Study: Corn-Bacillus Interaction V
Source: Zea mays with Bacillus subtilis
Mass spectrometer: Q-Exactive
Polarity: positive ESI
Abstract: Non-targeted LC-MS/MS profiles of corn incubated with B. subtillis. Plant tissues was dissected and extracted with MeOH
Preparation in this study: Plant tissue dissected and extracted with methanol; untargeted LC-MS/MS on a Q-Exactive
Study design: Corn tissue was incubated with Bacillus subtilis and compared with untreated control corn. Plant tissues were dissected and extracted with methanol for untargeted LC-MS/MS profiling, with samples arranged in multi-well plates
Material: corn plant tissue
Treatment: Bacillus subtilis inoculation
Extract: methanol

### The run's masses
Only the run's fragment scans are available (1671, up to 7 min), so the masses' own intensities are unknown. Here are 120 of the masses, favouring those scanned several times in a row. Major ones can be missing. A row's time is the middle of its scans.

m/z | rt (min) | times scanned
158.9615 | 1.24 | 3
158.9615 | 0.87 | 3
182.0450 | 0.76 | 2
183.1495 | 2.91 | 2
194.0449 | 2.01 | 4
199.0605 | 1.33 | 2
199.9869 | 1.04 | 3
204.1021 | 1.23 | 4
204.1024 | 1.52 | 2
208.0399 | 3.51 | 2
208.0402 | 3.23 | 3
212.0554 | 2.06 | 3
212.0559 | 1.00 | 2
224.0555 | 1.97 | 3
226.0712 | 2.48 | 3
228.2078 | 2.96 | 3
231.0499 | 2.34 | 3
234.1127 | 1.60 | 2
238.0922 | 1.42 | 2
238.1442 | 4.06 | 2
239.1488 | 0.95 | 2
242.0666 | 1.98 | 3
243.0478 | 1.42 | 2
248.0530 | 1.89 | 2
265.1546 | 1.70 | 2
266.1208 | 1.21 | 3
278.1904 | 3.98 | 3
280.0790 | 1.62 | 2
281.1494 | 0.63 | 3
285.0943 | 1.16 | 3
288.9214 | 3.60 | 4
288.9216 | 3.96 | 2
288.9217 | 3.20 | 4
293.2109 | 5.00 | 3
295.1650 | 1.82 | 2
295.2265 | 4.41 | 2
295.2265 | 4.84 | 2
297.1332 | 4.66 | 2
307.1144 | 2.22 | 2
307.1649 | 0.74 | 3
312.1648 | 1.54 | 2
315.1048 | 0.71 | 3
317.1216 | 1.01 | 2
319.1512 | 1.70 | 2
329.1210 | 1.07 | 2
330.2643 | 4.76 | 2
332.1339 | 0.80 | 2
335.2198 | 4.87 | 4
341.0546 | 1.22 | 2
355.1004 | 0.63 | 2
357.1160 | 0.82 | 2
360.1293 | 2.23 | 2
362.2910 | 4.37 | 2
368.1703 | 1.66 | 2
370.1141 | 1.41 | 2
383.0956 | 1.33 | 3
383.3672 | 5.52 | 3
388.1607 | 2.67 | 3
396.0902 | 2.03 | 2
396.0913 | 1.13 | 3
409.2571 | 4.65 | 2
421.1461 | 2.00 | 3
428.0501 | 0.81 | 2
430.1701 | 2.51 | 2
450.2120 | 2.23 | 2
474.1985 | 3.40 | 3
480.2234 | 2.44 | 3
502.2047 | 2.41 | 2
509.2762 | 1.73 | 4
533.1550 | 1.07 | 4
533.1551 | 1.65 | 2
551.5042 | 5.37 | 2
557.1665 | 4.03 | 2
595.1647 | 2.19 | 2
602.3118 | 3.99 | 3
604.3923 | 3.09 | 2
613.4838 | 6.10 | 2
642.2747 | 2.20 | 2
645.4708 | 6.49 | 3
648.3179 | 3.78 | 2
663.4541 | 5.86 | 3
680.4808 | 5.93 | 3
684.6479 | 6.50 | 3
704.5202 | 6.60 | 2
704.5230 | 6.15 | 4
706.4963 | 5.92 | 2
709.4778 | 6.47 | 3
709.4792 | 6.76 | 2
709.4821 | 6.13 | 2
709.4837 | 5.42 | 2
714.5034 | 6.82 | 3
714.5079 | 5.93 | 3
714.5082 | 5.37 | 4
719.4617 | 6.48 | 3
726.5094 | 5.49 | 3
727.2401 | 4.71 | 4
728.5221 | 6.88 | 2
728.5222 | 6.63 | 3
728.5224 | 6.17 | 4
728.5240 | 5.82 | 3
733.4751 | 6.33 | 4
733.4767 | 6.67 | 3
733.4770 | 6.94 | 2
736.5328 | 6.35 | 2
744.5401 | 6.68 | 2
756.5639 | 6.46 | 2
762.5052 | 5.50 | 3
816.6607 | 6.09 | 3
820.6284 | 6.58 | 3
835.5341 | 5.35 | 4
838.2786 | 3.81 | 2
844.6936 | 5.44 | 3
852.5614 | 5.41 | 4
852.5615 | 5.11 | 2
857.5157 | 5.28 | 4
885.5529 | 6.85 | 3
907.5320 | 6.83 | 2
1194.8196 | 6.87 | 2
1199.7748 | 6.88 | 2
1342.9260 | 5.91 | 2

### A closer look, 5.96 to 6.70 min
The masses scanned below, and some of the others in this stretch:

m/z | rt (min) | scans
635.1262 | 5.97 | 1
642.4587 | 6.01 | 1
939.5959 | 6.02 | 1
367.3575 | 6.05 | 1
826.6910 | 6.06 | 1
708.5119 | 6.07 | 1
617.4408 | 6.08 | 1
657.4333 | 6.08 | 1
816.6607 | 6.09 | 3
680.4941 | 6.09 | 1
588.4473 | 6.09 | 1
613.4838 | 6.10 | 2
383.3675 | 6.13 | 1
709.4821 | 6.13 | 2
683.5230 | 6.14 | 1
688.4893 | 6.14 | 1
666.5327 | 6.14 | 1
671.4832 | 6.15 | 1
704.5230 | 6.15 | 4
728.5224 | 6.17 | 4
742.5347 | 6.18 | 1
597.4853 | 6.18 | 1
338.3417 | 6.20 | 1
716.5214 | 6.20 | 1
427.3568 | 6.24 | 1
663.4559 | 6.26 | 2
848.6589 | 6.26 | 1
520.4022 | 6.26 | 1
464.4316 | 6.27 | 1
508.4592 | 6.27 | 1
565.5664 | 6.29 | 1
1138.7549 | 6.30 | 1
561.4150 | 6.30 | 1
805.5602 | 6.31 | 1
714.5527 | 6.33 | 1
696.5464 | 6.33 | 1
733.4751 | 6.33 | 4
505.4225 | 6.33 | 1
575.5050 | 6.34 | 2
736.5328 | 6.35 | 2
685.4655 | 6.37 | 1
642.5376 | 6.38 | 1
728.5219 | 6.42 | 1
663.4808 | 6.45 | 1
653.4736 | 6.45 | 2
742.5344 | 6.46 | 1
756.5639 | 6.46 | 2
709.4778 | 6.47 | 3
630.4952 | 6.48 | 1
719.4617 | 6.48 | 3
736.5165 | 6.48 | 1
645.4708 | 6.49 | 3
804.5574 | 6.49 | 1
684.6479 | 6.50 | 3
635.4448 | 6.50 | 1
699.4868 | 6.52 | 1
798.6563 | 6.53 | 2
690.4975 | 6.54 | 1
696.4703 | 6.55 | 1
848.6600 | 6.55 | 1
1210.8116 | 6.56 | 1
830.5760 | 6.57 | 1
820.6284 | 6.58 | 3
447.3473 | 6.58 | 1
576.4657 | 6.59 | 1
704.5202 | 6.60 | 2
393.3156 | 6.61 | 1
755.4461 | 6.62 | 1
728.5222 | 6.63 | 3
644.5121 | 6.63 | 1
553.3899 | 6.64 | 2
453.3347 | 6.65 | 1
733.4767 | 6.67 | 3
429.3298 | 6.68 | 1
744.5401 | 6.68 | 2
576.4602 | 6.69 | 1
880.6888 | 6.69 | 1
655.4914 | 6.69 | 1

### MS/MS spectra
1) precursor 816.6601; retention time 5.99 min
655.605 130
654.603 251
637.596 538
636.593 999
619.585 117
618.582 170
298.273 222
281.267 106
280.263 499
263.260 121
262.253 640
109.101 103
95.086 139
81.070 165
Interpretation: C46H90NO10+; most likely C46H89NO10 as [M+H]+. No structure assigned. (p = 0.85).
Peaks: 655.605 = C44H79O3+; 654.603 = C40H80NO5+; 636.593 = C40H78NO4+; 619.585 = C44H75O+; 618.582 = C40H76NO3+; 298.273 = C18H36NO2+; 280.263 = C18H34NO+; 262.253 = C18H32N+; 109.101 = C8H13+; 95.086 = C7H11+; 81.070 = C6H9+

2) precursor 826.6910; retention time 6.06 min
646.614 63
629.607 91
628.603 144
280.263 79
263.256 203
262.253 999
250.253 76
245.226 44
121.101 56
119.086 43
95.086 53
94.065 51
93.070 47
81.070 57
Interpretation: Small ions: 121.101 C9H13+, 95.086 C7H11+, 94.065 C6H8N+, 81.070 C6H9+. No confident formula. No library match.

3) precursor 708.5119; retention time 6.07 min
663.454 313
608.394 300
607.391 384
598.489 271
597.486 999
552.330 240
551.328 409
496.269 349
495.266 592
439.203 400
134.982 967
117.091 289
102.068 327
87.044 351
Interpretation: Precursor loses C2H7N to 663.454. Small ions: 87.044 C4H7O2+. No confident formula. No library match.

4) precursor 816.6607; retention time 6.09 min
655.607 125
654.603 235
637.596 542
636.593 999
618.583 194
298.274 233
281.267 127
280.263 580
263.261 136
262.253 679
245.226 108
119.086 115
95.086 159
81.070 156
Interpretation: C46H90NO10+; most likely C46H89NO10 as [M+H]+. No structure assigned. (p = 0.85).
Peaks: 654.603 = C40H80NO5+; 636.593 = C40H78NO4+; 618.583 = C40H76NO3+; 298.274 = C18H36NO2+; 280.263 = C18H34NO+; 262.253 = C18H32N+; 245.226 = C18H29+; 119.086 = C9H11+; 95.086 = C7H11+; 81.070 = C6H9+

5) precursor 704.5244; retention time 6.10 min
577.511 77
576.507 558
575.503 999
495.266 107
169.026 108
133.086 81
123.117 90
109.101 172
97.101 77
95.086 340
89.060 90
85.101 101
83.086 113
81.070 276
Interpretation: [M+NH4]+ of C38H71O8P; a weak lead is CCCCC=CCC=CCCCCCCCC(=O)OC(COC(=O)CCCCCCCCCCCCCCCC)COP(=O)(O)OC or something close to it. (p = 0.52).
Peaks: 575.503 = C37H67O4+; 169.026 = C4H10O5P+; 123.117 = C9H15+; 109.101 = C8H13+; 97.101 = C7H13+; 95.086 = C7H11+; 85.101 = C6H13+; 83.086 = C6H11+; 81.070 = C6H9+

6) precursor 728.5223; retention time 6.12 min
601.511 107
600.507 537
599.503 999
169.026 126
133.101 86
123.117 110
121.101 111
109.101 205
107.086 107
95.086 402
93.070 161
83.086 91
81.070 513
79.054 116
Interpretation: [M+NH4]+ of C40H71O8P; probably CCCCCC=CCC=CCCCCCCCC(=O)OCC(COP(=O)(O)OC)OC(=O)CCCCCCCC=CCC=CCCCCC or a near isomer. (p = 0.72).
Peaks: 599.503 = C39H67O4+; 169.026 = C4H10O5P+; 133.101 = C10H13+; 123.117 = C9H15+; 121.101 = C9H13+; 109.101 = C8H13+; 107.086 = C8H11+; 95.086 = C7H11+; 93.070 = C7H9+; 83.086 = C6H11+; 81.070 = C6H9+; 79.054 = C6H7+

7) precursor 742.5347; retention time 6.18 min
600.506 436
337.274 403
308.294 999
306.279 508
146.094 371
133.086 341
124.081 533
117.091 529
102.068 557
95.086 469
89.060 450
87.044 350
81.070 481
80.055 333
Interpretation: Small ions: 133.086 C6H13O3+, 117.091 C6H13O2+, 95.086 C7H11+, 89.060 C4H9O2+, 87.044 C4H7O2+, 81.070 C6H9+. No confident formula. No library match.

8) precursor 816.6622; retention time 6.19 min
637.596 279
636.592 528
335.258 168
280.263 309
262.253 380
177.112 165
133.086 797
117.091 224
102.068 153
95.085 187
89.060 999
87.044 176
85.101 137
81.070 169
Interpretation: Small ions: 117.091 C6H13O2+, 95.085 C7H11+, 89.060 C4H9O2+, 87.044 C4H7O2+, 85.101 C6H13+, 81.070 C6H9+. No confident formula. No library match.

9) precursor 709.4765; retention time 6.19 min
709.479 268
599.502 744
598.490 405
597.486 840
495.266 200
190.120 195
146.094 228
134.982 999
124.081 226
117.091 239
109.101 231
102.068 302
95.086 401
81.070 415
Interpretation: C38H71NaO8P+; most likely C38H71O8P as [M+Na]+. No structure assigned. (p = 0.94).
Peaks: 709.479 = C38H71NaO8P+ (precursor); 599.502 = C37H68NaO4+; 134.982 = CH5NaO4P+; 117.091 = C6H13O2+; 109.101 = C8H13+; 95.086 = C7H11+; 81.070 = C6H9+
Structure candidates for C38H71O8P [M+Na]+, most likely first: CCCCCC=CCC=CCCCCCCCC(=O)OC(COC(=O)CCCCCCCCCCCCCCC)COP(=O)(O)OC, p=0.21; CCCC=CCC=CCCCCCCCC(=O)OC(COC(=O)CCCCCCCCCCCCCCCCC)COP(=O)(O)OC, p=0.04; CCCCCC=CCC=CCCCCCCCCCC(=O)OC(COC(=O)CCCCCCCCCCCCC)COP(=O)(O)OC, p=0.03; CCCCCCC=CCC=CCCCCCCCC(=O)OC(COC(=O)CCCCCCCCCCCCCC)COP(=O)(O)OC, p=0.03; other, p=0.69

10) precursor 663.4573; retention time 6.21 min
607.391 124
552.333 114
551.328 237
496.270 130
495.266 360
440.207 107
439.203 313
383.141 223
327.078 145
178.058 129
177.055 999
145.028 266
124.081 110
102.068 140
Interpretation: The ion is C42H64O4P+.

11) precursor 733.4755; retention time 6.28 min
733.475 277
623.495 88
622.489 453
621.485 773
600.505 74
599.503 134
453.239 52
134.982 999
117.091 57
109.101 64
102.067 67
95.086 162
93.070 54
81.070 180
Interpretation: [M+Na]+ of C40H71O8P; a weak lead is CCCCCC=CCC=CCCCCCCCC(=O)OCC(COP(=O)(O)OC)OC(=O)CCCCCCCC=CCC=CCCCCC or something close to it. This scan alone may not settle the call. (p = 0.54).
Peaks: 733.475 = C40H71NaO8P+ (precursor); 134.982 = CH5NaO4P+; 117.091 = C6H13O2+; 109.101 = C8H13+; 95.086 = C7H11+; 93.070 = C7H9+; 81.070 = C6H9+

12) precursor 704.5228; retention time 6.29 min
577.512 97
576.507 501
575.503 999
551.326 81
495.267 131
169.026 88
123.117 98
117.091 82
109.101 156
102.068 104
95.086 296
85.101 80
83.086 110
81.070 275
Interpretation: C38H75NO8P+; most likely C38H71O8P as [M+NH4]+. No structure assigned. (p = 0.84).
Peaks: 575.503 = C37H67O4+; 169.026 = C4H10O5P+; 123.117 = C9H15+; 117.091 = C6H13O2+; 109.101 = C8H13+; 95.086 = C7H11+; 85.101 = C6H13+; 83.086 = C6H11+; 81.070 = C6H9+
Structure candidates for C38H71O8P [M+NH4]+, most likely first: CCCCCC=CCC=CCCCCCCCC(=O)OC(COC(=O)CCCCCCCCCCCCCCC)COP(=O)(O)OC, p=0.21; CCCCC=CCC=CCCCCCCCC(=O)OC(COC(=O)CCCCCCCCCCCCCCCC)COP(=O)(O)OC, p=0.14; CCCCCC=CCCCCCCCC(=O)OCC(COP(=O)(O)OC)OC(=O)CCCCCCCC=CCCCCCCCCC, p=0.05; CCCCCC=CCC=CCCCCCCCCCC(=O)OC(COC(=O)CCCCCCCCCCCCC)COP(=O)(O)OC, p=0.04; CCCC=CCC=CCCCCCCCC(=O)OC(COC(=O)CCCCCCCCCCCCCCCCC)COP(=O)(O)OC, p=0.04; other, p=0.52

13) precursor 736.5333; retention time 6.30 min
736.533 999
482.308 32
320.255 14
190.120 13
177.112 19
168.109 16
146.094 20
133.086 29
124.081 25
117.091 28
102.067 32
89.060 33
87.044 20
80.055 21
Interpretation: C40H75NNaO9+; most likely C40H75NO9 as [M+Na]+. No structure assigned. (p = 0.89). Class: Sphingolipids.
Peaks: 736.533 = C40H75NNaO9+ (precursor); 482.308 = C24H45NNaO7+; 320.255 = C18H35NNaO2+; 190.120 = C10H17NNaO+; 146.094 = C8H13NNa+; 117.091 = C6H13O2+; 87.044 = C4H7O2+

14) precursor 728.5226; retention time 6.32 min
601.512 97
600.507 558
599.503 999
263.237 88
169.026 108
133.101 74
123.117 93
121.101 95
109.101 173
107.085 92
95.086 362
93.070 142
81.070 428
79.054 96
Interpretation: [M+NH4]+ of C40H71O8P; probably CCCCCC=CCC=CCCCCCCCC(=O)OCC(COP(=O)(O)OC)OC(=O)CCCCCCCC=CCC=CCCCCC or a near isomer. (p = 0.72).
Peaks: 599.503 = C39H67O4+; 263.237 = C18H31O+; 169.026 = C4H10O5P+; 133.101 = C10H13+; 123.117 = C9H15+; 121.101 = C9H13+; 109.101 = C8H13+; 107.085 = C8H11+; 95.086 = C7H11+; 93.070 = C7H9+; 81.070 = C6H9+; 79.054 = C6H7+

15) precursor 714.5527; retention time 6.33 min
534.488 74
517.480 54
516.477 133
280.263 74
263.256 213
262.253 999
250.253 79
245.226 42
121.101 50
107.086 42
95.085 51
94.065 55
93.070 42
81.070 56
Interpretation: Comes out with scan 13, and together they fit one molecule, C40H75NO9, as [M+Na]+ there and [M+H]+ here. A weak lead: HexCer 34:2;O3, C40H75NO9, [M+H]+. (p = 0.51).
Peaks: 534.488 = C34H64NO3+; 516.477 = C34H62NO2+; 280.263 = C18H34NO+; 262.253 = C18H32N+; 250.253 = C17H32N+; 245.226 = C18H29+; 121.101 = C9H13+; 107.086 = C8H11+; 95.085 = C7H11+; 94.065 = C6H8N+; 93.070 = C7H9+; 81.070 = C6H9+

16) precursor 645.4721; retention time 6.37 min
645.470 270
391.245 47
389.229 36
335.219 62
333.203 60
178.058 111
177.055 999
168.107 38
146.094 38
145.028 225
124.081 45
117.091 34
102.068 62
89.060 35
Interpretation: Ion formula probably C39H65O7+. (p = 0.87).
Peaks: 645.470 = C39H65O7+ (precursor); 177.055 = C10H9O3+; 145.028 = C9H5O2+
Structure candidates, most likely first: COc1cc(C=CC(=O)OCCCCCCCCCCCCCCCCCCCCCCCCCC(=O)OCC(O)CO)ccc1O as [M+H-H2O]+, p=0.27; COc1cc(C=CC(=O)OCC2COC(=O)CCCCCCCCCCCCCCCCCCCCCCCCCO2)ccc1O as [M+H]+ (in silico), p=0.11; other, p=0.62

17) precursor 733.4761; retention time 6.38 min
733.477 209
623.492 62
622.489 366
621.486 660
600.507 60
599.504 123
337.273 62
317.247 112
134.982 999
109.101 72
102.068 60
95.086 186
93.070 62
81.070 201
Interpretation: [M+Na]+ of C40H71O8P; a weak lead is CCCCCC=CCC=CCCCCCCCC(=O)OCC(COP(=O)(O)OC)OC(=O)CCCCCCCC=CCC=CCCCCC or something close to it. This scan alone may not settle the call. (p = 0.57).
Peaks: 733.477 = C40H71NaO8P+ (precursor); 337.273 = C21H37O3+; 317.247 = C21H33O2+; 134.982 = CH5NaO4P+; 109.101 = C8H13+; 95.086 = C7H11+; 93.070 = C7H9+; 81.070 = C6H9+

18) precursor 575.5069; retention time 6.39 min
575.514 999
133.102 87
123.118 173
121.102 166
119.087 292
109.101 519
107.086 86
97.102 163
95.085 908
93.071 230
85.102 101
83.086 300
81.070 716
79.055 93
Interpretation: Small ions: 133.102 C10H13+, 123.118 C9H15+, 121.102 C9H13+, 109.101 C8H13+, 107.086 C8H11+, 97.102 C7H13+, 95.085 C7H11+, 93.071 C7H9+, 85.102 C6H13+, 83.086 C6H11+, 81.070 C6H9+, 79.055 C6H7+. Candidate ion formulas, none certain: C37H67O4+, score 0.22. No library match.

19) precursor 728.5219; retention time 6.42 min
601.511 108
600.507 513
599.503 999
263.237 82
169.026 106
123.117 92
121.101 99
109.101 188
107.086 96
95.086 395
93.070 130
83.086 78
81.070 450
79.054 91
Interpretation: [M+NH4]+ of C40H71O8P; probably CCCCCC=CCC=CCCCCCCCC(=O)OCC(COP(=O)(O)OC)OC(=O)CCCCCCCC=CCC=CCCCCC or a near isomer. (p = 0.72).
Peaks: 599.503 = C39H67O4+; 263.237 = C18H31O+; 169.026 = C4H10O5P+; 123.117 = C9H15+; 121.101 = C9H13+; 109.101 = C8H13+; 107.086 = C8H11+; 95.086 = C7H11+; 93.070 = C7H9+; 83.086 = C6H11+; 81.070 = C6H9+; 79.054 = C6H7+

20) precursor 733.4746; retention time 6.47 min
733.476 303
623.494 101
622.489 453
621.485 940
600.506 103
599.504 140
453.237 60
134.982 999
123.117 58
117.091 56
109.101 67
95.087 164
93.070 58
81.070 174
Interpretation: [M+Na]+ of C40H71O8P; a weak lead is CCCCCC=CCC=CCCCCCCCC(=O)OCC(COP(=O)(O)OC)OC(=O)CCCCCCCC=CCC=CCCCCC or something close to it. This scan alone may not settle the call. (p = 0.55).
Peaks: 733.476 = C40H71NaO8P+ (precursor); 453.237 = C22H39NaO6P+; 134.982 = CH5NaO4P+; 123.117 = C9H15+; 117.091 = C6H13O2+; 109.101 = C8H13+; 95.087 = C7H11+; 93.070 = C7H9+; 81.070 = C6H9+

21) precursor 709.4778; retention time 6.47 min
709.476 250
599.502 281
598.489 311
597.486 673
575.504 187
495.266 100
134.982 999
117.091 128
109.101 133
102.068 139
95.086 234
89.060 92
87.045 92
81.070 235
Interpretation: C38H71NaO8P+; most likely C38H71O8P as [M+Na]+. No structure assigned. (p = 0.97). Class: Glycerophospholipids.
Peaks: 709.476 = C38H71NaO8P+ (precursor); 599.502 = C37H68NaO4+; 134.982 = CH5NaO4P+; 117.091 = C6H13O2+; 109.101 = C8H13+; 95.086 = C7H11+; 87.045 = C4H7O2+; 81.070 = C6H9+
Structure candidates for C38H71O8P [M+Na]+, most likely first: CCCCCC=CCC=CCCCCCCCC(=O)OC(COC(=O)CCCCCCCCCCCCCCC)COP(=O)(O)OC, p=0.21; CCCC=CCC=CCCCCCCCC(=O)OC(COC(=O)CCCCCCCCCCCCCCCCC)COP(=O)(O)OC, p=0.04; CCCCCC=CCC=CCCCCCCCCCC(=O)OC(COC(=O)CCCCCCCCCCCCC)COP(=O)(O)OC, p=0.03; CCCCCCC=CCC=CCCCCCCCC(=O)OC(COC(=O)CCCCCCCCCCCCCC)COP(=O)(O)OC, p=0.03; other, p=0.69

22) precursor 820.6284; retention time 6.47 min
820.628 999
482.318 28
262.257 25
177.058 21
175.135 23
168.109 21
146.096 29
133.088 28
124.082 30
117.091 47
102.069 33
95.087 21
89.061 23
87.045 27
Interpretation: Probably HexCer 40:2;O3, C46H87NO9, as [M+Na]+. Another ion of the same compound would help confirm this. (p = 0.89).
Peaks: 820.628 = C46H87NNaO9+ (precursor); 177.058 = C13H7N+•; 175.135 = C12H17N+•; 146.096 = C10H12N+; 117.091 = C6H13O2+; 95.087 = C7H11+; 87.045 = C4H7O2+

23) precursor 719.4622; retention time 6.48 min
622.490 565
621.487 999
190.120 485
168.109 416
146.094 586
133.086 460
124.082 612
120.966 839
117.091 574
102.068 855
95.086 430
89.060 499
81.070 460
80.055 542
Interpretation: A weak lead: PA 36:4, C39H69O8P, [M+Na]+. Another ion of the same compound would help confirm this. (p = 0.63).
Peaks: 621.487 = C39H66NaO4+ (H3PO4 lost); 117.091 = C6H13O2+; 95.086 = C7H11+; 81.070 = C6H9+

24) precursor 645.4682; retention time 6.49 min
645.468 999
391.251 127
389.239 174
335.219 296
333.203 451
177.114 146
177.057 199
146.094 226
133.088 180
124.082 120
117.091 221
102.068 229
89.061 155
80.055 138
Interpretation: Ion formula probably C37H66NaO7+. This scan alone may not settle the call. (p = 0.84).
Peaks: 645.468 = C37H66NaO7+ (precursor); 335.219 = C18H32NaO4+; 333.203 = C18H30NaO4+; 117.091 = C6H13O2+
Structure candidates for C37H66O7 [M+Na]+, most likely first: Bullatacin, CCCCCCCCCCC(O)C1CCC(C2CCC(C(O)CCCCCCCCCCC(O)CC3=CC(C)OC3=O)O2)O1, p=0.18; Squamocin, CCCCCCC(O)CCCC(O)C1CCC(C2CCC(C(O)CCCCCCCCCCCCC3=CC(C)OC3=O)O2)O1, p=0.05; Squamostatin-D, CCCCCCCCCCC(O)C1CCC(C(O)CCC(O)C2CCC(CCCCCCCCCC3=CC(C)OC3=O)O2)O1, p=0.04; other, p=0.73

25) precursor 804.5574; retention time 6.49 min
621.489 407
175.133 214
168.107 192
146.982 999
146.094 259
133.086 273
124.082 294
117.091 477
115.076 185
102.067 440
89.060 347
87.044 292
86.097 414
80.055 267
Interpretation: Small ions: 115.076 C6H11O2+, 89.060 C4H9O2+, 87.044 C4H7O2+, 86.097 C5H12N+. No confident formula. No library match.

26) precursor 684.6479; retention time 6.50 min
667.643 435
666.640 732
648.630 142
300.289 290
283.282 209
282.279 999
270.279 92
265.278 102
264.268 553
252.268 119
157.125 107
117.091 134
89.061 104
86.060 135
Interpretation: C42H86NO5+; most likely C42H85NO5 as [M+H]+. No structure assigned. (p = 0.99).
Peaks: 666.640 = C42H84NO4+ (H2O lost); 648.630 = C42H82NO3+ (2 H2O lost); 300.289 = C18H38NO2+; 282.279 = C18H36NO+; 270.279 = C17H36NO+; 264.268 = C18H34N+; 252.268 = C17H34N+; 117.091 = C6H13O2+; 86.060 = C4H8NO+

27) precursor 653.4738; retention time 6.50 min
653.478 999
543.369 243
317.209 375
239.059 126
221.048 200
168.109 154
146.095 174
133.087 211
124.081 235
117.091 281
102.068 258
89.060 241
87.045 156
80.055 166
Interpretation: Ion formula probably C39H66NaO6+. This scan alone may not settle the call.

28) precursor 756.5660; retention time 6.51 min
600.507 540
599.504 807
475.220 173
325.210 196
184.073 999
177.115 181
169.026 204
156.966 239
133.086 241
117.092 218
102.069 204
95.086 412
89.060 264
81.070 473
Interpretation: Small ions: 95.086 C7H11+, 89.060 C4H9O2+, 81.070 C6H9+. No confident formula. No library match.

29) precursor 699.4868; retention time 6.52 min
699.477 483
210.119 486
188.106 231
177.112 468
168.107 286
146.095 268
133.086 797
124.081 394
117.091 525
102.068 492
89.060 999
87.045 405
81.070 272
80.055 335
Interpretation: Small ions: 133.086 C6H13O3+, 89.060 C4H9O2+, 81.070 C6H9+. No confident formula. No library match.

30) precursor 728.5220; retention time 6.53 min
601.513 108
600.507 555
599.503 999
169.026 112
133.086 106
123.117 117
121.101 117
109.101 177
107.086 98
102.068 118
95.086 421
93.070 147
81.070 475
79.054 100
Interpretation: [M+NH4]+ of C40H71O8P; probably CCCCCC=CCC=CCCCCCCCC(=O)OCC(COP(=O)(O)OC)OC(=O)CCCCCCCC=CCC=CCCCCC or a near isomer. (p = 0.71).
Peaks: 599.503 = C39H67O4+; 169.026 = C4H10O5P+; 123.117 = C9H15+; 121.101 = C9H13+; 109.101 = C8H13+; 107.086 = C8H11+; 95.086 = C7H11+; 93.070 = C7H9+; 81.070 = C6H9+; 79.054 = C6H7+

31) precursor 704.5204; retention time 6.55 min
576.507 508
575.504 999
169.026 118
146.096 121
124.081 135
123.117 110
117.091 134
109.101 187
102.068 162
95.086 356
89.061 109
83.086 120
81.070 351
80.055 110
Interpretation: C38H75NO8P+; most likely C38H71O8P as [M+NH4]+. No structure assigned. (p = 0.93).
Peaks: 575.504 = C37H67O4+; 169.026 = C4H10O5P+; 123.117 = C9H15+; 117.091 = C6H13O2+; 109.101 = C8H13+; 95.086 = C7H11+; 83.086 = C6H11+; 81.070 = C6H9+

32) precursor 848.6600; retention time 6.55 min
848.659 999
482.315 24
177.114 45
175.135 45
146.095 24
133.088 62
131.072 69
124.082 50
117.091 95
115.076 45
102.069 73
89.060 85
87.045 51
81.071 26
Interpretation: Probably HexCer 42:2;O3, C48H91NO9, as [M+Na]+. Another ion of the same compound would help confirm this. (p = 0.71).
Peaks: 848.659 = C48H91NNaO9+ (precursor); 117.091 = C6H13O2+; 115.076 = C6H11O2+; 87.045 = C4H7O2+; 81.071 = C6H9+

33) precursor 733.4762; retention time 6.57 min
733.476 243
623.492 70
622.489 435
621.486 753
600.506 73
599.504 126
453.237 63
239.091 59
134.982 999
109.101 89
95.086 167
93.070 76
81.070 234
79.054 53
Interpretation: Appears at about the same time as scan 30, and the two masses fit one molecule, C40H71O8P, as [M+NH4]+ there and [M+Na]+ here. [M+Na]+ of C40H71O8P; a weak lead is CCCCCC=CCC=CCCCCCCCC(=O)OCC(COP(=O)(O)OC)OC(=O)CCCCCCCC=CCC=CCCCCC or something close to it. This scan alone may not settle the call. (p = 0.58).
Peaks: 733.476 = C40H71NaO8P+ (precursor); 453.237 = C22H39NaO6P+; 239.091 = C12H15O5+; 134.982 = CH5NaO4P+; 109.101 = C8H13+; 95.086 = C7H11+; 93.070 = C7H9+; 81.070 = C6H9+; 79.054 = C6H7+

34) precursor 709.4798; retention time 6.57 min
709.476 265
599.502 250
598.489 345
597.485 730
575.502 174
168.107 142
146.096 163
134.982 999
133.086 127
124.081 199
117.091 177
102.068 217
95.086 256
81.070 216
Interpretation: C38H71NaO8P+; most likely C38H71O8P as [M+Na]+. No structure assigned. (p = 0.97).
Peaks: 709.476 = C38H71NaO8P+ (precursor); 599.502 = C37H68NaO4+; 134.982 = CH5NaO4P+; 117.091 = C6H13O2+; 95.086 = C7H11+; 81.070 = C6H9+
Structure candidates for C38H71O8P [M+Na]+, most likely first: CCCCCC=CCC=CCCCCCCCC(=O)OC(COC(=O)CCCCCCCCCCCCCCC)COP(=O)(O)OC, p=0.21; CCCC=CCC=CCCCCCCCC(=O)OC(COC(=O)CCCCCCCCCCCCCCCCC)COP(=O)(O)OC, p=0.04; CCCCCC=CCC=CCCCCCCCCCC(=O)OC(COC(=O)CCCCCCCCCCCCC)COP(=O)(O)OC, p=0.03; CCCCCCC=CCC=CCCCCCCCC(=O)OC(COC(=O)CCCCCCCCCCCCCC)COP(=O)(O)OC, p=0.03; other, p=0.69

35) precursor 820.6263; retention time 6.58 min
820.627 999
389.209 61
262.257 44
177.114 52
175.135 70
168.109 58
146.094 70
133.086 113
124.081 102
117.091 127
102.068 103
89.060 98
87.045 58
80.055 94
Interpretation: Ion formula probably C48H87NO7P+. This scan alone may not settle the call. (p = 0.76).
Peaks: 820.627 = C48H87NO7P+ (precursor); 389.209 = C19H34O6P+; 175.135 = C12H17N+•; 117.091 = C6H13O2+; 87.045 = C4H7O2+

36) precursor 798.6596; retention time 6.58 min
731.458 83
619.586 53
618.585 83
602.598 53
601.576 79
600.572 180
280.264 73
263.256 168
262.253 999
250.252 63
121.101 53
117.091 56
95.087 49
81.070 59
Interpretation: Small ions: 121.101 C9H13+, 117.091 C6H13O2+, 81.070 C6H9+. No confident formula. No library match.

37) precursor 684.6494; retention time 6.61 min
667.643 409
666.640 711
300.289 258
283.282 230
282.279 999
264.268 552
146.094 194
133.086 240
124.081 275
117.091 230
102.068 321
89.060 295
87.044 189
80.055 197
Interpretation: C42H86NO5+; most likely C42H85NO5 as [M+H]+. No structure assigned. (p = 0.94).
Peaks: 666.640 = C42H84NO4+ (H2O lost); 300.289 = C18H38NO2+; 282.279 = C18H36NO+; 264.268 = C18H34N+; 117.091 = C6H13O2+; 87.044 = C4H7O2+

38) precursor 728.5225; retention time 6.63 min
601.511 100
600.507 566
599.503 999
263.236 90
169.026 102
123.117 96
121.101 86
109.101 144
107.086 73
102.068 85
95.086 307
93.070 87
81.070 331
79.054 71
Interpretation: [M+NH4]+ of C40H71O8P; probably CCCCCC=CCC=CCCCCCCCC(=O)OCC(COP(=O)(O)OC)OC(=O)CCCCCCCC=CCC=CCCCCC or a near isomer. (p = 0.71).
Peaks: 599.503 = C39H67O4+; 263.236 = C18H31O+; 169.026 = C4H10O5P+; 123.117 = C9H15+; 121.101 = C9H13+; 109.101 = C8H13+; 107.086 = C8H11+; 95.086 = C7H11+; 93.070 = C7H9+; 81.070 = C6H9+; 79.054 = C6H7+

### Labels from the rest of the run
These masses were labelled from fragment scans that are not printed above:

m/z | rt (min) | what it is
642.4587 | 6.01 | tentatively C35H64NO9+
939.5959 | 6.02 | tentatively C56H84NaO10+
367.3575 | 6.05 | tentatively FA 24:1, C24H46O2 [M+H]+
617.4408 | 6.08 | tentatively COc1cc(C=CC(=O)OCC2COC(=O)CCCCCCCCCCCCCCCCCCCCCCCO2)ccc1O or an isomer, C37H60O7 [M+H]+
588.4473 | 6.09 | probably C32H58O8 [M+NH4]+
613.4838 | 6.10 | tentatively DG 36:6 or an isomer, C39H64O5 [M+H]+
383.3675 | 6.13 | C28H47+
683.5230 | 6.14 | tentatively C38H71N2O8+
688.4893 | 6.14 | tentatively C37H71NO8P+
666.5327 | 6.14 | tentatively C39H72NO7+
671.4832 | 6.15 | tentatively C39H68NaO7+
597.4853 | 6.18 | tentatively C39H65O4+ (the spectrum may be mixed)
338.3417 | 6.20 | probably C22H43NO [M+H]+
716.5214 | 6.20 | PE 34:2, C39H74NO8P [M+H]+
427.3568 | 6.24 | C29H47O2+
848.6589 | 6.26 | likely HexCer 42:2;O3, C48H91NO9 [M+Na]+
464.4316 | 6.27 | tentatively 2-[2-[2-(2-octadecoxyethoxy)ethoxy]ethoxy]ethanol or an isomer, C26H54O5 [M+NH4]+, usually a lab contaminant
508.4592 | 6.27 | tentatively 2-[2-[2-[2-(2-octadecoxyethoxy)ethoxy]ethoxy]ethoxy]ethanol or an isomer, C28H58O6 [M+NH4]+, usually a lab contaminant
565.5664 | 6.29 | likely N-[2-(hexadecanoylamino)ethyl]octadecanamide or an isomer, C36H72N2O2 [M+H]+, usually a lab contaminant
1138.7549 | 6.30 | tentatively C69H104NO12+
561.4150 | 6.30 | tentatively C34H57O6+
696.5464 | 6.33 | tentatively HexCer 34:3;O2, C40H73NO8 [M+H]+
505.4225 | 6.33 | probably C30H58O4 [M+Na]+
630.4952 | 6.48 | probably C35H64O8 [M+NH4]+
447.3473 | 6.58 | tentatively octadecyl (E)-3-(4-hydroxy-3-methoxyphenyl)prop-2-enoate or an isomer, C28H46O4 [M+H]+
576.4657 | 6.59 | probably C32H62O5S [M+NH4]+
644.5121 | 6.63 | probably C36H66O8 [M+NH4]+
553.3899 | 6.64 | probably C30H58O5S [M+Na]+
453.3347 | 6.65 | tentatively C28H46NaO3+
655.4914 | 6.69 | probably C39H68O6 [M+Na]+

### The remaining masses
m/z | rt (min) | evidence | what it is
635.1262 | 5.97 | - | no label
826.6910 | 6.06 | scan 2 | no label
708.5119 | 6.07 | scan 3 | no label
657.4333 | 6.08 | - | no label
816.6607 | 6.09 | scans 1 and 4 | probably C46H89NO10 [M+H]+
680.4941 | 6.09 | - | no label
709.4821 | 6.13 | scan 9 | probably C38H71O8P [M+Na]+
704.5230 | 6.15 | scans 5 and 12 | tentatively CCCCC=CCC=CCCCCCCCC(=O)OC(COC(=O)CCCCCCCCCCCCCCCC)COP(=O)(O)OC or an isomer, C38H71O8P [M+NH4]+
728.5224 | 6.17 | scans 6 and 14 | likely CCCCCC=CCC=CCCCCCCCC(=O)OCC(COP(=O)(O)OC)OC(=O)CCCCCCCC=CCC=CCCCCC or an isomer, C40H71O8P [M+NH4]+
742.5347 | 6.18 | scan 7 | no label
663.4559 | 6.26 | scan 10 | probably C42H64O4P+
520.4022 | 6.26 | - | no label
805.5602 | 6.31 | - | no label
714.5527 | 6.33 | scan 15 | tentatively HexCer 34:2;O3, C40H75NO9 [M+H]+
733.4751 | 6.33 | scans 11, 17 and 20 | tentatively CCCCCC=CCC=CCCCCCCCC(=O)OCC(COP(=O)(O)OC)OC(=O)CCCCCCCC=CCC=CCCCCC or an isomer, C40H71O8P [M+Na]+
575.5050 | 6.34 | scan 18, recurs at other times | no label (perhaps background, or a peak's tail)
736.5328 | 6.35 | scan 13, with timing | probably [M+Na]+ of the molecule that gives 714.5527 (tentatively HexCer 34:2;O3)
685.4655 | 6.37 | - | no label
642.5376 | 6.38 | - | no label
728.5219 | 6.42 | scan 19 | likely CCCCCC=CCC=CCCCCCCCC(=O)OCC(COP(=O)(O)OC)OC(=O)CCCCCCCC=CCC=CCCCCC or an isomer, C40H71O8P [M+NH4]+
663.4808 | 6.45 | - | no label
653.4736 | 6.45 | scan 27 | tentatively C39H66NaO6+
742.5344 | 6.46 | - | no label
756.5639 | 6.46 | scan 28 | no label
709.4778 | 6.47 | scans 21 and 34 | probably C38H71O8P [M+Na]+
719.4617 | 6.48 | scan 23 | tentatively PA 36:4, C39H69O8P [M+Na]+
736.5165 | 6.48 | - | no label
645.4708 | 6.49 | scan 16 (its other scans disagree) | tentatively C39H65O7+
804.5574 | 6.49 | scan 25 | no label
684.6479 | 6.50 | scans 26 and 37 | probably C42H85NO5 [M+H]+
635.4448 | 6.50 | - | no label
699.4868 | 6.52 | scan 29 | no label
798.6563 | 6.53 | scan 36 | no label
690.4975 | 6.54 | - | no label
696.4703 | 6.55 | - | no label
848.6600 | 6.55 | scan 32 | likely HexCer 42:2;O3, C48H91NO9 [M+Na]+
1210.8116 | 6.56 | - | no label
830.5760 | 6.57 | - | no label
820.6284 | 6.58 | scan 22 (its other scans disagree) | likely HexCer 40:2;O3, C46H87NO9 [M+Na]+
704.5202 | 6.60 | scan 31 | probably C38H71O8P [M+NH4]+
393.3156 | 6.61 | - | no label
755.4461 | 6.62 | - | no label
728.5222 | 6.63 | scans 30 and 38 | likely CCCCCC=CCC=CCCCCCCCC(=O)OCC(COP(=O)(O)OC)OC(=O)CCCCCCCC=CCC=CCCCCC or an isomer, C40H71O8P [M+NH4]+
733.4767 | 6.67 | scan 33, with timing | probably [M+Na]+ of the molecule that gives 728.5222 (C40H71O8P)
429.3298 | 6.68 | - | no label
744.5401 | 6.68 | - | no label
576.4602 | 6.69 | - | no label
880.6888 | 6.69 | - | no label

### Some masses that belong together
- At 6.33 min, 2 masses probably come from one molecule, tentatively HexCer 34:2;O3 (C40H75NO9): 714.5527 [M+H]+ and 736.5328 [M+Na]+.
- At 6.63 min, 2 masses probably come from one molecule, likely CCCCCC=CCC=CCCCCCCCC(=O)OCC(COP(=O)(O)OC)OC(=O)CCCCCCCC=CCC=CCCCCC or an isomer (C40H71O8P): 728.5222 [M+NH4]+ and 733.4767 [M+Na]+.